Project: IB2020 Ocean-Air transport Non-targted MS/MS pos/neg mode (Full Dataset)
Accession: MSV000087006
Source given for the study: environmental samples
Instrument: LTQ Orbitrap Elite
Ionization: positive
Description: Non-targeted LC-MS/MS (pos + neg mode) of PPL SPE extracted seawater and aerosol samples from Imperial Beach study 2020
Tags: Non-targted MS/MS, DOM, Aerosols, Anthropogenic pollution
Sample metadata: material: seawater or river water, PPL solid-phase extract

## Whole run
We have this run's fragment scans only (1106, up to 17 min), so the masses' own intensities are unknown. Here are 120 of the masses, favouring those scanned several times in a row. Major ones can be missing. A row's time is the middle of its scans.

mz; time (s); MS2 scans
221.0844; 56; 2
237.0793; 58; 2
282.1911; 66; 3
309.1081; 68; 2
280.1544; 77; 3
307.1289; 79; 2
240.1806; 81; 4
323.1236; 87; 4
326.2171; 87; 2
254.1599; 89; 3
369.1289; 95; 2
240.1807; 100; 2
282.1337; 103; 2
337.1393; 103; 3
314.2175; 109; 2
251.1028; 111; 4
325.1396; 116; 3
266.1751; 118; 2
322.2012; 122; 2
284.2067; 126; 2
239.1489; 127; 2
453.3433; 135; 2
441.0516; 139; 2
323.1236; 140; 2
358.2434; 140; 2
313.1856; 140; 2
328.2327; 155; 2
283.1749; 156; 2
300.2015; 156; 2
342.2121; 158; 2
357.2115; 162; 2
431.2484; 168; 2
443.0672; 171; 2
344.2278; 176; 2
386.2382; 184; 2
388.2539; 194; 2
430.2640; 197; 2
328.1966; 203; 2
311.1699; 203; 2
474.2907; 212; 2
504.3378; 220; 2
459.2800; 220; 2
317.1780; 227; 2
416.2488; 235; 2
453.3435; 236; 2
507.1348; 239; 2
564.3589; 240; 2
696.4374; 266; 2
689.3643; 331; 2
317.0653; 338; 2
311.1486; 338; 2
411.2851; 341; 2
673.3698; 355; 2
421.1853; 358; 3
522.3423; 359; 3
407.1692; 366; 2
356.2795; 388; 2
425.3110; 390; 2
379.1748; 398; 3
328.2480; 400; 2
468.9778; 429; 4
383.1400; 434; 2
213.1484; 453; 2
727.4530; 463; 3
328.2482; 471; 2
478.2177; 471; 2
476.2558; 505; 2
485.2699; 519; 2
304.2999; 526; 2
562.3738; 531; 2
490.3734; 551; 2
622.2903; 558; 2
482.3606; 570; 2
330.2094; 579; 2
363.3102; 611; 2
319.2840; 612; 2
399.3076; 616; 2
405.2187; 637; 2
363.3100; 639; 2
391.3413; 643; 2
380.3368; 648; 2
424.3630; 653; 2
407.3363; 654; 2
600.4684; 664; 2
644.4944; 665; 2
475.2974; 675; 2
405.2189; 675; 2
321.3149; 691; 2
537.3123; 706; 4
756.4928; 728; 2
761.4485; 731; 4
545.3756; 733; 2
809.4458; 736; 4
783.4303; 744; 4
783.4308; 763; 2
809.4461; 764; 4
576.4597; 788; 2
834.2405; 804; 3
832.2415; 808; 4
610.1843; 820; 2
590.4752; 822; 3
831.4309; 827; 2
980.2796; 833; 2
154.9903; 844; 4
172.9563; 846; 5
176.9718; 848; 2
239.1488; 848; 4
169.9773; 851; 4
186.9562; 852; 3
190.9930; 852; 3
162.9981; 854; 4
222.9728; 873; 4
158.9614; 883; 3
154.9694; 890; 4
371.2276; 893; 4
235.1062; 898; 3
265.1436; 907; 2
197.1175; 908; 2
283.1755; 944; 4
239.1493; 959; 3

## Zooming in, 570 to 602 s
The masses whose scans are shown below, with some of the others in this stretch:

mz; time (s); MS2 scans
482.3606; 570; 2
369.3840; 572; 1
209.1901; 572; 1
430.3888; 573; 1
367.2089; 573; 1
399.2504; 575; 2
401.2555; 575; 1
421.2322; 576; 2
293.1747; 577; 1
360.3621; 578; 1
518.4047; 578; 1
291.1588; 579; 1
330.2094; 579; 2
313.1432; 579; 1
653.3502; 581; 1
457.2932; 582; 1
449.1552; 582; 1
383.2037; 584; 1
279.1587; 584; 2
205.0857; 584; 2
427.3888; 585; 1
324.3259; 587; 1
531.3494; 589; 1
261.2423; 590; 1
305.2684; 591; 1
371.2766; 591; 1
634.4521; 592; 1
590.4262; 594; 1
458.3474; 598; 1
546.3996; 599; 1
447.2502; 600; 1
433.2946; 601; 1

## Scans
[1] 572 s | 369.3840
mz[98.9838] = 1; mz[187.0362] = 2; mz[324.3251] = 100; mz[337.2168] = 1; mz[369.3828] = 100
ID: C23H49N2O+; most likely C23H48N2O as [M+H]+. No structure assigned.
Possible structures for C23H48N2O [M+H]+ (probability):
  0.41 Stearamidopropyl dimethylamine, CCCCCCCCCCCCCCCCCC(=O)NCCCN(C)C
  0.24 N-[3-(dimethylamino)propyl]-16-methylheptadecanamide, CC(C)CCCCCCCCCCCCCCC(=O)NCCCN(C)C
  0.07 N-[1-(dimethylamino)propan-2-yl]octadecanamide, CCCCCCCCCCCCCCCCCC(=O)NC(C)CN(C)C
  0.28 none of these
Peak assignments:
  369.3828: C23H49N2O+ precursor
  324.3251: C21H42NO+

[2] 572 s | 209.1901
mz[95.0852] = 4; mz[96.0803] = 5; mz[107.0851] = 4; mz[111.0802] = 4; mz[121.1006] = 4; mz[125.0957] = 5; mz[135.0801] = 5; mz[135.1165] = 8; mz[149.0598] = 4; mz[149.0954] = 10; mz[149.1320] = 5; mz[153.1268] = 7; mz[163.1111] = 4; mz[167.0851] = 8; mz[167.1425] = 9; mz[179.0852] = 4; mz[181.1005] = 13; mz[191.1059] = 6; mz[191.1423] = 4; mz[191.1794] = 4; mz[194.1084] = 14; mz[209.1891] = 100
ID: The ion is C14H25O+.

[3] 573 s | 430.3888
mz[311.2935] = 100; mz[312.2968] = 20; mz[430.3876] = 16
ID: Best ion formula, uncertain: C25H52NO4+.
Possible structures (probability):
  0.23 bis(2-hydroxyethyl)-methyl-(2-octadecanoyloxyethyl)azanium, CCCCCCCCCCCCCCCCCC(=O)OCC[N+](C)(CCO)CCO as [M]+
  0.07 2-(2-prop-2-enoxyethoxy)ethyl octadecanoate, C=CCOCCOCCOC(=O)CCCCCCCCCCCCCCCCC as [M+NH4]+
  0.70 none of these
Peak assignments:
  430.3876: C25H52NO4+ precursor
  311.2935: C20H39O2+

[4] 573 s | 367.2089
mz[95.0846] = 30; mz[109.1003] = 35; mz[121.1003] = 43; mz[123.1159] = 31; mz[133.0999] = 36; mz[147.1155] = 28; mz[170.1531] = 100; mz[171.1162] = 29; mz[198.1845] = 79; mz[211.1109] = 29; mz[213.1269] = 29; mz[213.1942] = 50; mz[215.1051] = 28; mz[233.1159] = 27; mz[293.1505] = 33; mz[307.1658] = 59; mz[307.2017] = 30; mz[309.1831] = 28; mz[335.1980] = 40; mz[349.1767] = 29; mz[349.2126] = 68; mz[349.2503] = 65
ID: Best ion formula, uncertain: C18H32NaO6+. This scan alone may not settle the call.

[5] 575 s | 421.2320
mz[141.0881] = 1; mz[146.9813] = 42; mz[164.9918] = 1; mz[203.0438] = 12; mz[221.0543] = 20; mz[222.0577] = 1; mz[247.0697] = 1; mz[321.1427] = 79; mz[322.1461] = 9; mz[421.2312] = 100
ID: C18H39NaO7P+; most likely C18H39O7P as [M+Na]+. No structure assigned. Likely class: Organic phosphoric acids and derivatives.
Possible structures for C18H39O7P [M+Na]+ (probability):
  0.17 Tri(butoxyethyl)phosphate, CCCCOCCOP(=O)(OCCOCCCC)OCCOCCCC
  0.83 none of these
Peak assignments:
  421.2312: C18H39NaO7P+ precursor
  321.1427: C12H27NaO6P+
  221.0543: C6H15NaO5P+
  203.0438: C6H13NaO4P+
  146.9813: C2H5NaO4P+

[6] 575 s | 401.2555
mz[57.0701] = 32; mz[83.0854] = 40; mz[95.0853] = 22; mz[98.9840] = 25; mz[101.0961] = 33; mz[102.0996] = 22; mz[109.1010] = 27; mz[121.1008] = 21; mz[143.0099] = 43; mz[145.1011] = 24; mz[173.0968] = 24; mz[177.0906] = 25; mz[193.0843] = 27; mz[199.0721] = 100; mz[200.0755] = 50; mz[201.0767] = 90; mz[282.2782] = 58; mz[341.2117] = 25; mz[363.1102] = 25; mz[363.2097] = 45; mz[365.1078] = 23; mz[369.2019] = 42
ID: Low-mass fragments fit 121.1008 C9H13+, 109.1010 C8H13+, 101.0961 C6H13O+, 95.0853 C7H11+, 83.0854 C6H11+, 57.0701 C4H9+.

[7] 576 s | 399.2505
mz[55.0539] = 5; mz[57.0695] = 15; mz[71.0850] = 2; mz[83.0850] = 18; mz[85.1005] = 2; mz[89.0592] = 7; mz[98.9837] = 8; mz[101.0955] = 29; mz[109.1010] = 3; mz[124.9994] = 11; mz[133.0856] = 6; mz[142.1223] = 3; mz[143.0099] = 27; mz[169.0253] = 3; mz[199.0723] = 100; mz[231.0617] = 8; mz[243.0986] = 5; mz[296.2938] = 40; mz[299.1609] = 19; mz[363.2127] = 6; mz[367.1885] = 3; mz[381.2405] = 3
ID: Comes out with scan 5, and together they fit one molecule, C18H39O7P, as [M+Na]+ there and [M+H]+ here. [M+H]+ of C18H39O7P: Tri(butoxyethyl)phosphate, CCCCOCCOP(=O)(OCCOCCCC)OCCOCCCC. Likely class: Organic phosphoric acids and derivatives.
Possible structures for C18H39O7P [M+H]+ (probability):
  0.92 Tri(butoxyethyl)phosphate, CCCCOCCOP(=O)(OCCOCCCC)OCCOCCCC
  0.08 none of these
Peak assignments:
  299.1609: C12H28O6P+
  243.0986: C8H20O6P+
  231.0617: C6H16O7P+
  199.0723: C6H16O5P+
  143.0099: C2H8O5P+
  133.0856: C6H13O3+
  124.9994: C2H6O4P+
  101.0955: C6H13O+
  98.9837: H4O4P+
  89.0592: C4H9O2+
  83.0850: C6H11+
  57.0695: C4H9+
  55.0539: C4H7+

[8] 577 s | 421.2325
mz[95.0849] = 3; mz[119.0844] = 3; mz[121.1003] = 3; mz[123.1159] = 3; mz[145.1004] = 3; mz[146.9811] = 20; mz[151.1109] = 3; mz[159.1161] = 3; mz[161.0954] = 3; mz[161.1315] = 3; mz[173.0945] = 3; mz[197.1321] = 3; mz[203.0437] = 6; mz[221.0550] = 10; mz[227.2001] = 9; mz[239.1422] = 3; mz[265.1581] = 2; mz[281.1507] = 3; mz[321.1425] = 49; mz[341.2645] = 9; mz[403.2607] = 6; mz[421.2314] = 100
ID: Elutes with scan 7, and the two masses fit one molecule, C18H39O7P, as [M+H]+ there and [M+Na]+ here. Tri(butoxyethyl)phosphate, CCCCOCCOP(=O)(OCCOCCCC)OCCOCCCC or a close isomer (C18H39O7P, [M+Na]+). Likely class: Organic phosphoric acids and derivatives.
Possible structures for C18H39O7P [M+Na]+ (probability):
  0.44 Tri(butoxyethyl)phosphate, CCCCOCCOP(=O)(OCCOCCCC)OCCOCCCC
  0.24 tris(6-hydroxyhexyl) phosphate, O=P(OCCCCCCO)(OCCCCCCO)OCCCCCCO
  0.06 tris[2-(2-methylpropoxy)ethyl] phosphate, CC(C)COCCOP(=O)(OCCOCC(C)C)OCCOCC(C)C
  0.26 none of these
Peak assignments:
  421.2314: C18H39NaO7P+ precursor
  341.2645: C18H38NaO4+
  321.1425: C12H27NaO6P+
  281.1507: C12H26O5P+
  227.2001: C14H27O2+
  203.0437: C6H13NaO4P+
  197.1321: C15H17+
  173.0945: C12H13O+
  161.1315: C12H17+
  161.0954: C11H13O+
  159.1161: C12H15+
  151.1109: C10H15O+
  146.9811: C2H5NaO4P+
  145.1004: C11H13+
  123.1159: C9H15+
  121.1003: C9H13+
  119.0844: C9H11+
  95.0849: C7H11+

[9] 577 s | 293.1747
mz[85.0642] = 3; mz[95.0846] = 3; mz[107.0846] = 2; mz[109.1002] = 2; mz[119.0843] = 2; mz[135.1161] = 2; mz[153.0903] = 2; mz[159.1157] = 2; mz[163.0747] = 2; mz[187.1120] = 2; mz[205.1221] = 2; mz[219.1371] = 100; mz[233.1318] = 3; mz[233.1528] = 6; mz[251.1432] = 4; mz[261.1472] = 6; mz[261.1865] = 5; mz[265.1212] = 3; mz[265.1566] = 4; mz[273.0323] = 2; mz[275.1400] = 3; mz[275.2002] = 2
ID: The ion is C17H25O4+.
Peak assignments:
  261.1472: C16H21O3+
  233.1528: C15H21O2+
  219.1371: C14H19O2+

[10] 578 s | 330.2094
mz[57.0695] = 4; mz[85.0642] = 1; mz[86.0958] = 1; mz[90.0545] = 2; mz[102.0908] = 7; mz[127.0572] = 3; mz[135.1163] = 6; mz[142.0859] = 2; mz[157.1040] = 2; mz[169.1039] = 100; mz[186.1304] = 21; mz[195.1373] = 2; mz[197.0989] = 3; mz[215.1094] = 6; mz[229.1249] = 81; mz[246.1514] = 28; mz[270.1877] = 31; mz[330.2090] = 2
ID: C17H32NO3S+; most likely C17H31NO3S as [M+H]+. No structure assigned. Likely class: Carboxylic acids and derivatives.
Peak assignments:
  330.2090: C17H32NO3S+ precursor
  270.1877: C15H28NOS+
  246.1514: C12H24NO2S+
  229.1249: C12H21O2S+
  215.1094: C11H19O2S+
  186.1304: C10H20NS+
  169.1039: C10H17S+
  135.1163: C10H15+
  102.0908: C5H12NO+
  57.0695: C4H9+

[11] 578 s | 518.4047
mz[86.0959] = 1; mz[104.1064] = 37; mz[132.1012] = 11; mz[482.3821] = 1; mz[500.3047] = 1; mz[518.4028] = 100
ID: Tentatively LDGCC 18:0, CCCCCCCCCCCCCCCCCC(=O)OCC(O)COC(OCC[N+](C)(C)C)C(=O)[O-] or a related isomer (C28H55NO7, [M+H]+).
Peak assignments:
  518.4028: C28H56NO7+ precursor
  132.1012: C6H14NO2+
  104.1064: C5H14NO+

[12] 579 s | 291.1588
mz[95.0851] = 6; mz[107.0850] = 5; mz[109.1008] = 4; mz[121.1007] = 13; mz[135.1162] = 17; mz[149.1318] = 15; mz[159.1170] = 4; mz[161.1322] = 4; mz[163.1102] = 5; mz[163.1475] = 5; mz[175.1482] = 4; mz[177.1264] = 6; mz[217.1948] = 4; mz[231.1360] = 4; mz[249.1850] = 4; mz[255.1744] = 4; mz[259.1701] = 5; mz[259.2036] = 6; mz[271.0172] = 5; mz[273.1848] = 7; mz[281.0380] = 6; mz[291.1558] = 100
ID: Candidate ion formulas, none certain: C17H23O4+, score 0.77. If right, neutral C17H22O4, [M+H]+. If C17H23O4+: assigned product ions: 231.1360 C15H19O2+, 177.1264 C12H17O+, 175.1482 C13H19+, 163.1475 C12H19+, 163.1102 C11H15O+, 161.1322 C12H17+, 159.1170 C12H15+, 149.1318 C11H17+, 135.1162 C10H15+, 121.1007 C9H13+, 109.1008 C8H13+, 107.0850 C8H11+, 95.0851 C7H11+. Precursor loses C2H4O2 to 231.1360, C5H8O4 to 159.1170.

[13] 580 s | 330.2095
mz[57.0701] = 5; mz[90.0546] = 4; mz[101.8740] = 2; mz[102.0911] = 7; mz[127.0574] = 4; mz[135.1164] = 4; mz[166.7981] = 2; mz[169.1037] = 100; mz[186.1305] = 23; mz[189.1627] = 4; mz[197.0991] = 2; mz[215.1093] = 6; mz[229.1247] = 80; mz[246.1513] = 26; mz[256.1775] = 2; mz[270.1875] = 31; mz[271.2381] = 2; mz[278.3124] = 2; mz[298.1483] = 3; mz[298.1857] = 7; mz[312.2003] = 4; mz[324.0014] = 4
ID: C17H32NO3S+; most likely C17H31NO3S as [M+H]+. No structure assigned. Likely class: Carboxylic acids and derivatives.
Peak assignments:
  270.1875: C15H28NOS+
  246.1513: C12H24NO2S+
  229.1247: C12H21O2S+
  215.1093: C11H19O2S+
  186.1305: C10H20NS+
  169.1037: C10H17S+
  127.0574: C7H11S+
  102.0911: C5H12NO+
  90.0546: C3H8NO2+
  57.0701: C4H9+

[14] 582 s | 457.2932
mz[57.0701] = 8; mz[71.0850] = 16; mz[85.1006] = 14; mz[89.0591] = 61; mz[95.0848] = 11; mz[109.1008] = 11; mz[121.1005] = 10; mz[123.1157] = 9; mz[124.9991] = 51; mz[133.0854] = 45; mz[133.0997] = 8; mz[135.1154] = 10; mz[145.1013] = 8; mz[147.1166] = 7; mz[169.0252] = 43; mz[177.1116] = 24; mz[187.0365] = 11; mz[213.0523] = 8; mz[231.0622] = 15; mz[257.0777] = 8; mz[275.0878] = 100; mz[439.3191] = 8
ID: Tentatively CCCCCCCCCCCCCOCCOCCOCCOCCOP(=O)(O)O or a related isomer (C21H45O8P, [M+H]+). Likely class: Organic phosphoric acids and derivatives.
Possible structures for C21H45O8P [M+H]+ (probability):
  0.32 CCCCCCCCCCCCCOCCOCCOCCOCCOP(=O)(O)O
  0.03 CC(C)CCCCCCCCCCOCCOCCOCCOCCOP(=O)(O)O (in silico)
  0.65 none of these
Peak assignments:
  275.0878: C8H20O8P+
  257.0777: C8H18O7P+
  231.0622: C6H16O7P+
  187.0365: C4H12O6P+
  177.1116: C8H17O4+
  169.0252: C4H10O5P+
  147.1166: C11H15+
  145.1013: C11H13+
  135.1154: C10H15+
  133.0997: C10H13+
  133.0854: C6H13O3+
  124.9991: C2H6O4P+
  123.1157: C9H15+
  121.1005: C9H13+
  109.1008: C8H13+
  95.0848: C7H11+
  89.0591: C4H9O2+
  85.1006: C6H13+
  71.0850: C5H11+
  57.0701: C4H9+

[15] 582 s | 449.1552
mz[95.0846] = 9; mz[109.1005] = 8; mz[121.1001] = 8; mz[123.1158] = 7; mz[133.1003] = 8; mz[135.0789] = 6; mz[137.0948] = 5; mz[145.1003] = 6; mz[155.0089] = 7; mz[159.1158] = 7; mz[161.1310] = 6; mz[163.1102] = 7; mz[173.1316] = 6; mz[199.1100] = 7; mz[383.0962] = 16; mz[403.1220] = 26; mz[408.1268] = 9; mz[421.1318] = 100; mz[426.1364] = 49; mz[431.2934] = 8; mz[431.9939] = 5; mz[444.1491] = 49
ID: Low-mass fragments fit 173.1316 C13H17+, 159.1158 C12H15+, 145.1003 C11H13+, 133.1003 C10H13+, 123.1158 C9H15+, 109.1005 C8H13+.

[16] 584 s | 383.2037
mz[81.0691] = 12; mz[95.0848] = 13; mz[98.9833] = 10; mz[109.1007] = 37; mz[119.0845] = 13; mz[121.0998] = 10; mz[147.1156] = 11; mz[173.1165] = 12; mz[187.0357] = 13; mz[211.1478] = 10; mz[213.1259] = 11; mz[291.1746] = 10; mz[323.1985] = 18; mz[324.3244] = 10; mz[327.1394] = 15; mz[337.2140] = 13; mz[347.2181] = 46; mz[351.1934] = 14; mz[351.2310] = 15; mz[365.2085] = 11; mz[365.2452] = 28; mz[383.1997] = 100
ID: Precursor loses C4H8 to 327.1394. Low-mass fragments fit 173.1165 C9H17O3+, 119.0845 C9H11+, 109.1007 C8H13+, 95.0848 C7H11+, 81.0691 C6H9+.

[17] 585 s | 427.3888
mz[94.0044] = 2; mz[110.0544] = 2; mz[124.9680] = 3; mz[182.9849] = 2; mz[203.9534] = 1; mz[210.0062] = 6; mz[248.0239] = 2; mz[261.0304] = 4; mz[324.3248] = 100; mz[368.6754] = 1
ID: Best ion formula, uncertain: C25H51N2O3+.
Possible structures for C25H50N2O3 [M+H]+ (probability):
  0.34 carboxymethyl-dimethyl-[3-(octadecanoylamino)propyl]azanium, CCCCCCCCCCCCCCCCCC(=O)NCCC[N+](C)(C)CC(=O)[O-]
  0.03 CC(C)CCCCCCCCCCCCCCC(=O)NCCC[N+](C)(C)CC(=O)[O-]
  0.63 none of these
Peak assignments:
  324.3248: C21H42NO+

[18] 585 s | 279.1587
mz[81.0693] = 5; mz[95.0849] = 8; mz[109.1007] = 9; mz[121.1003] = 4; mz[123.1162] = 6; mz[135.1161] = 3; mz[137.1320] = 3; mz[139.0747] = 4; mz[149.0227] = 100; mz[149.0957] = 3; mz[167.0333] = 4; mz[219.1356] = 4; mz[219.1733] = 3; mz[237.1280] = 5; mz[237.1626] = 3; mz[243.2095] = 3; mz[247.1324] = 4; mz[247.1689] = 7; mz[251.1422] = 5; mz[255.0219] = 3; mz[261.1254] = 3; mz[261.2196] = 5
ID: C16H23O4+; most likely C16H22O4 as [M+H]+. No structure assigned. Likely class: Benzene and substituted derivatives.
Possible structures for C16H22O4 [M+H]+ (probability):
  0.16 Dibutyl phthalate, CCCCOC(=O)c1ccccc1C(=O)OCCCC
  0.08 Diisobutyl phthalate, CC(C)COC(=O)c1ccccc1C(=O)OCC(C)C
  0.06 Octyl hydrogen phthalate, CCCCCCCCOC(=O)c1ccccc1C(=O)O
  0.04 MEHP, CCCCC(CC)COC(=O)c1ccccc1C(=O)O
  0.04 di-sec-butyl phthalate, CCC(C)OC(=O)c1ccccc1C(=O)OC(C)CC
  0.62 none of these
Peak assignments:
  149.0227: C8H5O3+
  123.1162: C9H15+
  121.1003: C9H13+
  109.1007: C8H13+
  95.0849: C7H11+
  81.0693: C6H9+

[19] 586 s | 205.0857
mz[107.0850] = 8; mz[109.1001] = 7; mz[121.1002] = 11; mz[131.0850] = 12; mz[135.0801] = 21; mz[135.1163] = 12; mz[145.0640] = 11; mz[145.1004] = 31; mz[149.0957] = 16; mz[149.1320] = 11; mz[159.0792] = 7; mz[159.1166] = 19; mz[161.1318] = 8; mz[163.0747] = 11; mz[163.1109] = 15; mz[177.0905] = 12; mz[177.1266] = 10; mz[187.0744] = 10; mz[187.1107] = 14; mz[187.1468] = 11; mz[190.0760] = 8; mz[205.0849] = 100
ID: The ion is C12H13O3+.
Peak assignments:
  205.0849: C12H13O3+ precursor
  187.0744: C12H11O2+
  177.0905: C11H13O2+
  163.0747: C10H11O2+
  159.0792: C11H11O+
  149.0957: C10H13O+
  145.0640: C10H9O+
  135.0801: C9H11O+
  131.0850: C10H11+
  121.1002: C9H13+
  107.0850: C8H11+

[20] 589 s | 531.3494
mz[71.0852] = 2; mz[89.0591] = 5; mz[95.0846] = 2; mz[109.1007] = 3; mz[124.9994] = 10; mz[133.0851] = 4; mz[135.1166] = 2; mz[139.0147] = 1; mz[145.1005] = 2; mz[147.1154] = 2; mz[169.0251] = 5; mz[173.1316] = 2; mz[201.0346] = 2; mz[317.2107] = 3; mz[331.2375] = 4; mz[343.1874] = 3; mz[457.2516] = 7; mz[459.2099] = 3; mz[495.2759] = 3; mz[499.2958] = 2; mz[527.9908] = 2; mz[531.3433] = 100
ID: Low-mass fragments fit 173.1316 C13H17+, 145.1005 C11H13+, 135.1166 C10H15+, 133.0851 C6H13O3+, 109.1007 C8H13+, 95.0846 C7H11+, 89.0591 C4H9O2+, 71.0852 C5H11+. Possible markers: 133.0851 (polyethylene glycol unit), 89.0591 (polyethylene glycol unit).

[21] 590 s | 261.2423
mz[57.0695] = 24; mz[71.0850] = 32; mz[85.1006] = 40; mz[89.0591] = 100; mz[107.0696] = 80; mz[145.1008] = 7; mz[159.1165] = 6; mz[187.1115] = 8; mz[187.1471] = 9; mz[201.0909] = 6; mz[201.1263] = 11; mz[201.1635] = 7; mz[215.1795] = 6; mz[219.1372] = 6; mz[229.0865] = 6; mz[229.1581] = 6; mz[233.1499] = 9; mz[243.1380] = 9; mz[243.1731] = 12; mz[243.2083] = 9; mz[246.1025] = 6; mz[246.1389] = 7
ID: Best ion formula, uncertain: C15H33O3+. The call may need more than this one scan.
Possible structures for C15H32O3 [M+H]+ (probability):
  0.32 1-[2-(2-methoxyethoxy)ethoxy]decane, CCCCCCCCCCOCCOCCOC
  0.68 none of these
Peak assignments:
  107.0696: C4H11O3+
  85.1006: C6H13+
  71.0850: C5H11+
  57.0695: C4H9+

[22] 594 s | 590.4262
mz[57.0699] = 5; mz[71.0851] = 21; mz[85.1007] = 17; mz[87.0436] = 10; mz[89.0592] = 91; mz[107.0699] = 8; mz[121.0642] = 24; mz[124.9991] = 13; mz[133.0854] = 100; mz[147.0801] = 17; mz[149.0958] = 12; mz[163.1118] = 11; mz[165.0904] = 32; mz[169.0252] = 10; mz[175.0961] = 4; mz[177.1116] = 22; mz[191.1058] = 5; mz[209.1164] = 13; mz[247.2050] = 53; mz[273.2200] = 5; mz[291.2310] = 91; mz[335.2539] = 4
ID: Tentatively CCCCCCCCCc1ccc(OCCOCCOCCOCCOCCOCCOCCOCCO)cc1 or a related isomer (C31H56O9, [M+NH4]+). Likely class: Phenol ethers.
Possible structures for C31H56O9 [M+NH4]+ (probability):
  0.30 CCCCCCCCCc1ccc(OCCOCCOCCOCCOCCOCCOCCOCCO)cc1
  0.20 CCCCCCC(C)(C)c1ccc(OCCOCCOCCOCCOCCOCCOCCOCCO)cc1
  0.50 none of these
Peak assignments:
  291.2310: C19H31O2+
  273.2200: C19H29O+
  247.2050: C17H27O+
  209.1164: C12H17O3+
  191.1058: C12H15O2+
  175.0961: C8H15O4+
  165.0904: C10H13O2+
  163.1118: C11H15O+
  149.0958: C10H13O+
  147.0801: C10H11O+
  121.0642: C8H9O+
  107.0699: C4H11O3+
  87.0436: C4H7O2+
  85.1007: C6H13+
  71.0851: C5H11+
  57.0699: C4H9+

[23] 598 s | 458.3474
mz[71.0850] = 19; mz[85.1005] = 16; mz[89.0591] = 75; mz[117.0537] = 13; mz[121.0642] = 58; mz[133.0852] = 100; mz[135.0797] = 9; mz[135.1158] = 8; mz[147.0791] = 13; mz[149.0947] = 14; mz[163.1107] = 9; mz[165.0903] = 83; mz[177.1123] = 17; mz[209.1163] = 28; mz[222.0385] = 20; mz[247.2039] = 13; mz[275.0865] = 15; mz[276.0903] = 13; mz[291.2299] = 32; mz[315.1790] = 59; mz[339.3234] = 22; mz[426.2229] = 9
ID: C25H48NO6+; most likely C25H44O6 as [M+NH4]+. No structure assigned. Likely class: Benzene and substituted derivatives.
Possible structures for C25H44O6 [M+NH4]+ (probability):
  0.28 CCCCCCC(C)(C)c1ccc(OCCOCCOCCOCCOCCO)cc1
  0.14 CCCCCCCCCc1ccc(OCCOCCOCCOCCOCCO)cc1
  0.58 none of these
Peak assignments:
  339.3234: C22H43O2+
  315.1790: C16H27O6+
  247.2039: C17H27O+
  209.1163: C12H17O3+
  165.0903: C10H13O2+
  163.1107: C11H15O+
  149.0947: C10H13O+
  147.0791: C10H11O+
  135.1158: C10H15+
  135.0797: C9H11O+
  121.0642: C8H9O+
  117.0537: C5H9O3+
  85.1005: C6H13+
  71.0850: C5H11+

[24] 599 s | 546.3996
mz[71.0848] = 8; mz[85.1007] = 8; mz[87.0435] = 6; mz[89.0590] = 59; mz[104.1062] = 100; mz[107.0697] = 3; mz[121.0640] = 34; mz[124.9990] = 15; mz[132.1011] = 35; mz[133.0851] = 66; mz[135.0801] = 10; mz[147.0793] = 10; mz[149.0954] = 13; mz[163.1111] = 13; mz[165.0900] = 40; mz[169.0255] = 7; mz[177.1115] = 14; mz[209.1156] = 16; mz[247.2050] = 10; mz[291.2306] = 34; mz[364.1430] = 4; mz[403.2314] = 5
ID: Best ion formula, uncertain: C29H56NO8+.
Peak assignments:
  403.2314: C20H35O8+
  291.2306: C19H31O2+
  247.2050: C17H27O+
  209.1156: C12H17O3+
  165.0900: C10H13O2+
  163.1111: C11H15O+
  149.0954: C10H13O+
  147.0793: C10H11O+
  135.0801: C9H11O+
  121.0640: C8H9O+
  87.0435: C4H7O2+
  85.1007: C6H13+
  71.0848: C5H11+

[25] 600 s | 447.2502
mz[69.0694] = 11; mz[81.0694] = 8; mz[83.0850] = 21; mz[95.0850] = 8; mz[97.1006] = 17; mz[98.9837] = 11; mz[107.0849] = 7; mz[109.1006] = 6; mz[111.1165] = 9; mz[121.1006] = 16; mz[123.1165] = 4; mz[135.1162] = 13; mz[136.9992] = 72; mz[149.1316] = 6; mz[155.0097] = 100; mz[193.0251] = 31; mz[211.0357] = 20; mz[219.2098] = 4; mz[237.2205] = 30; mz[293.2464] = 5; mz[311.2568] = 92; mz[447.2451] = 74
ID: Candidate ion formulas, none certain: C22H40O7P+, score 0.43. Low-mass fragments fit 149.1316 C11H17+, 135.1162 C10H15+, 121.1006 C9H13+, 111.1165 C8H15+, 109.1006 C8H13+, 107.0849 C8H11+, 97.1006 C7H13+, 95.0850 C7H11+, 83.0850 C6H11+, 81.0694 C6H9+, 69.0694 C5H9+.

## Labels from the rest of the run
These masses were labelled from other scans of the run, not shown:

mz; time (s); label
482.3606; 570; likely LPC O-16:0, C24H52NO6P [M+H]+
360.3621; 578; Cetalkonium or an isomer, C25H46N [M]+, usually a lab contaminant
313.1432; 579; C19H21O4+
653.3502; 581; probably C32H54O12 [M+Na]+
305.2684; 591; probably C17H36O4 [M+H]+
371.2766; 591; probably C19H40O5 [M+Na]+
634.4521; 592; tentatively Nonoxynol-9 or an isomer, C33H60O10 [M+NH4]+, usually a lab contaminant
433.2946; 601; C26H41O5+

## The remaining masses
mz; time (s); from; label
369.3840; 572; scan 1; probably C23H48N2O [M+H]+
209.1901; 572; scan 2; probably C14H25O+
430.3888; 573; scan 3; tentatively C25H52NO4+
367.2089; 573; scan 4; tentatively C18H32NaO6+
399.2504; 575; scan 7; Tri(butoxyethyl)phosphate, C18H39O7P [M+H]+, usually a lab contaminant
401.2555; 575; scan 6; unassigned
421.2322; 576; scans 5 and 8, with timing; probably [M+Na]+ of the molecule that gives 399.2504 (Tri(butoxyethyl)phosphate), usually a lab contaminant
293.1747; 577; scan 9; C17H25O4+
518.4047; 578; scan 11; tentatively LDGCC 18:0 or an isomer, C28H55NO7 [M+H]+
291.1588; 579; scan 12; unassigned
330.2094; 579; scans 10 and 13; probably C17H31NO3S [M+H]+
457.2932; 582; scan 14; tentatively CCCCCCCCCCCCCOCCOCCOCCOCCOP(=O)(O)O or an isomer, C21H45O8P [M+H]+, usually a lab contaminant
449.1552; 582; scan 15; unassigned
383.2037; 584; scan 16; unassigned
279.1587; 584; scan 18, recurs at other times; probably C16H22O4 [M+H]+ (perhaps background, or a peak's tail)
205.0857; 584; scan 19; C12H13O3+
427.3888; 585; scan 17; tentatively C25H51N2O3+
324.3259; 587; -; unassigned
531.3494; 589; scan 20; unassigned
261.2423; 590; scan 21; tentatively C15H33O3+
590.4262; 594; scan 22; tentatively CCCCCCCCCc1ccc(OCCOCCOCCOCCOCCOCCOCCOCCO)cc1 or an isomer, C31H56O9 [M+NH4]+, usually a lab contaminant
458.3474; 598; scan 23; probably C25H44O6 [M+NH4]+
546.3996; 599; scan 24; tentatively C29H56NO8+
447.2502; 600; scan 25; unassigned

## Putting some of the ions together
- At 575 s, 2 masses probably come from one molecule, Tri(butoxyethyl)phosphate (C18H39O7P), usually a lab contaminant: 399.2504 [M+H]+ and 421.2322 [M+Na]+.